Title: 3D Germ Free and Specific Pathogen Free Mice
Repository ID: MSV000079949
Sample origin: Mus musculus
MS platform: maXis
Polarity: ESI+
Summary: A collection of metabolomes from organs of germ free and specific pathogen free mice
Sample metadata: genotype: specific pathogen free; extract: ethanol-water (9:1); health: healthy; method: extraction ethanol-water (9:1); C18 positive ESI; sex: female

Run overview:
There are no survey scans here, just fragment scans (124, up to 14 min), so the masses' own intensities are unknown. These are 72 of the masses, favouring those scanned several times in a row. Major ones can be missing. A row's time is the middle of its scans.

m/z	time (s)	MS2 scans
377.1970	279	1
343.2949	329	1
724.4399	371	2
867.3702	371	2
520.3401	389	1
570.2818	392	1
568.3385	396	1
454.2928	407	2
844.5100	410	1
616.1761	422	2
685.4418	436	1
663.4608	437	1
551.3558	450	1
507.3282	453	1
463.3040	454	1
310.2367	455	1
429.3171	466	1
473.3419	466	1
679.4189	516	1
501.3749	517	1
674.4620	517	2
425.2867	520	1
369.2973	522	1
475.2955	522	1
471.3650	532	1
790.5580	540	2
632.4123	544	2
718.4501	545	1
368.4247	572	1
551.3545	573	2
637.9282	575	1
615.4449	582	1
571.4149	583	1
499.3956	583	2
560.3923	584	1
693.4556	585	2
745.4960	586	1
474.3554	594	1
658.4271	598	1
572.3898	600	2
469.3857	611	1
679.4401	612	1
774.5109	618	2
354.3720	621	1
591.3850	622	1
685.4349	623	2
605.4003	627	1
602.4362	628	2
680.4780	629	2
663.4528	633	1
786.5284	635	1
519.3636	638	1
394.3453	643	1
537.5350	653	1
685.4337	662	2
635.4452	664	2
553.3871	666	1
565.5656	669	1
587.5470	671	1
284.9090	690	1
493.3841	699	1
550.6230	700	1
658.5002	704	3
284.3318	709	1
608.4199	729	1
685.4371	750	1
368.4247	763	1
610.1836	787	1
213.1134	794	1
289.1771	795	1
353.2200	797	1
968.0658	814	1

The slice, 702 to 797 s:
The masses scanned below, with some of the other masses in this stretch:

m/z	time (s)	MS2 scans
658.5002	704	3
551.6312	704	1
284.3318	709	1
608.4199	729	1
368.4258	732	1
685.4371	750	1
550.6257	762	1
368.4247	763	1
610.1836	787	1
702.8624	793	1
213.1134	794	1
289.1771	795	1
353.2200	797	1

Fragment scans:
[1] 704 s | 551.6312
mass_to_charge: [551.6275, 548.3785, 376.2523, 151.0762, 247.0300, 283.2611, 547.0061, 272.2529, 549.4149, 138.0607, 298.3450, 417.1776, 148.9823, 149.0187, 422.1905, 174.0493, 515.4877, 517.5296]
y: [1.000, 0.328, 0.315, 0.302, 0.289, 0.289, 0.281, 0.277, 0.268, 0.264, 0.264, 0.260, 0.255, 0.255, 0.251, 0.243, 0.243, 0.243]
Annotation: Ion formula probably C38H80N+. What was isolated is the M+1 isotope of that ion.

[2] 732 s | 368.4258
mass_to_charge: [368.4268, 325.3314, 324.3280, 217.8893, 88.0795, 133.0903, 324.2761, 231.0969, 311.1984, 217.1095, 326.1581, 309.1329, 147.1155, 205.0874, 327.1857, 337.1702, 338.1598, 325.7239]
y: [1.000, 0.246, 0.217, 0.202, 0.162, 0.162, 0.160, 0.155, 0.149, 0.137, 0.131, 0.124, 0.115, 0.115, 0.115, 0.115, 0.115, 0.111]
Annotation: Ion formula probably C25H54N+. A better scan would help confirm this. Some main peaks are unassigned, so the spectrum may be mixed.

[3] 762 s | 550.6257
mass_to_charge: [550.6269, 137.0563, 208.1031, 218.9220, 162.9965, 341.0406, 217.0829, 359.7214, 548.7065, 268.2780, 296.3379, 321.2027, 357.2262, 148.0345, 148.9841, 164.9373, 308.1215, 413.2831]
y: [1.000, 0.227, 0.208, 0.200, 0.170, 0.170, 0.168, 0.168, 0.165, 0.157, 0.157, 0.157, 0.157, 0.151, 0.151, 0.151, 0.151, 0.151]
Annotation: Ion formula probably C38H80N+. A better scan would help confirm this. Some main peaks are unassigned, so the spectrum may be mixed.

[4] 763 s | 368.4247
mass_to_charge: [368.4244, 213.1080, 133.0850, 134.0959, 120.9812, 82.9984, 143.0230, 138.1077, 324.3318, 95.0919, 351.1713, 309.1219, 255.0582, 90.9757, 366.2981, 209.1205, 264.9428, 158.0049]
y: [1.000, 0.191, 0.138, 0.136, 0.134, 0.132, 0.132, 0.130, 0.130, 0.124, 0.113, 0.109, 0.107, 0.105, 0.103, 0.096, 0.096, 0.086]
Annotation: Ion formula probably C25H54N+. Some main peaks are unassigned, so the spectrum may be mixed.

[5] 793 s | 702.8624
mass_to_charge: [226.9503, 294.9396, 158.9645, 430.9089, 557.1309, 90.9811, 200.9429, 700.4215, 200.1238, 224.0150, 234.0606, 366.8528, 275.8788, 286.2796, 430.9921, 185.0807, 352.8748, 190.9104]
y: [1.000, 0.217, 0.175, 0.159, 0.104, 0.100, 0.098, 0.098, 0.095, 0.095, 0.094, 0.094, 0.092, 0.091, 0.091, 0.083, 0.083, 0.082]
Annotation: Reads as salt cluster ion. A better scan would help confirm this.

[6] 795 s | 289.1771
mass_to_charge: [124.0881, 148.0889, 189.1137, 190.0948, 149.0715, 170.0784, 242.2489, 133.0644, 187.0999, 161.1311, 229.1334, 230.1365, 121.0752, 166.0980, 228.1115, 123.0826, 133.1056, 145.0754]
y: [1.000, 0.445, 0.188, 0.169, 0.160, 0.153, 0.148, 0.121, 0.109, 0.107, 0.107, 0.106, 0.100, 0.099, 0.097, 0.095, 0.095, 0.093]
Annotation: No confident match or formula.

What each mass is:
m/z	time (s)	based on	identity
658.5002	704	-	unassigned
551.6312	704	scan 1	perhaps an isotope peak of C38H80N+
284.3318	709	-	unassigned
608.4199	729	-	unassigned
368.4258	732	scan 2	tentatively C25H54N+ (the spectrum may be mixed)
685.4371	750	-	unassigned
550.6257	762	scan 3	tentatively C38H80N+ (the spectrum may be mixed)
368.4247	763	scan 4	tentatively C25H54N+ (the spectrum may be mixed)
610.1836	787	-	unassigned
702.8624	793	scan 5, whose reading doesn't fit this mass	unassigned
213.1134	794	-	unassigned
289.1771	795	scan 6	unassigned
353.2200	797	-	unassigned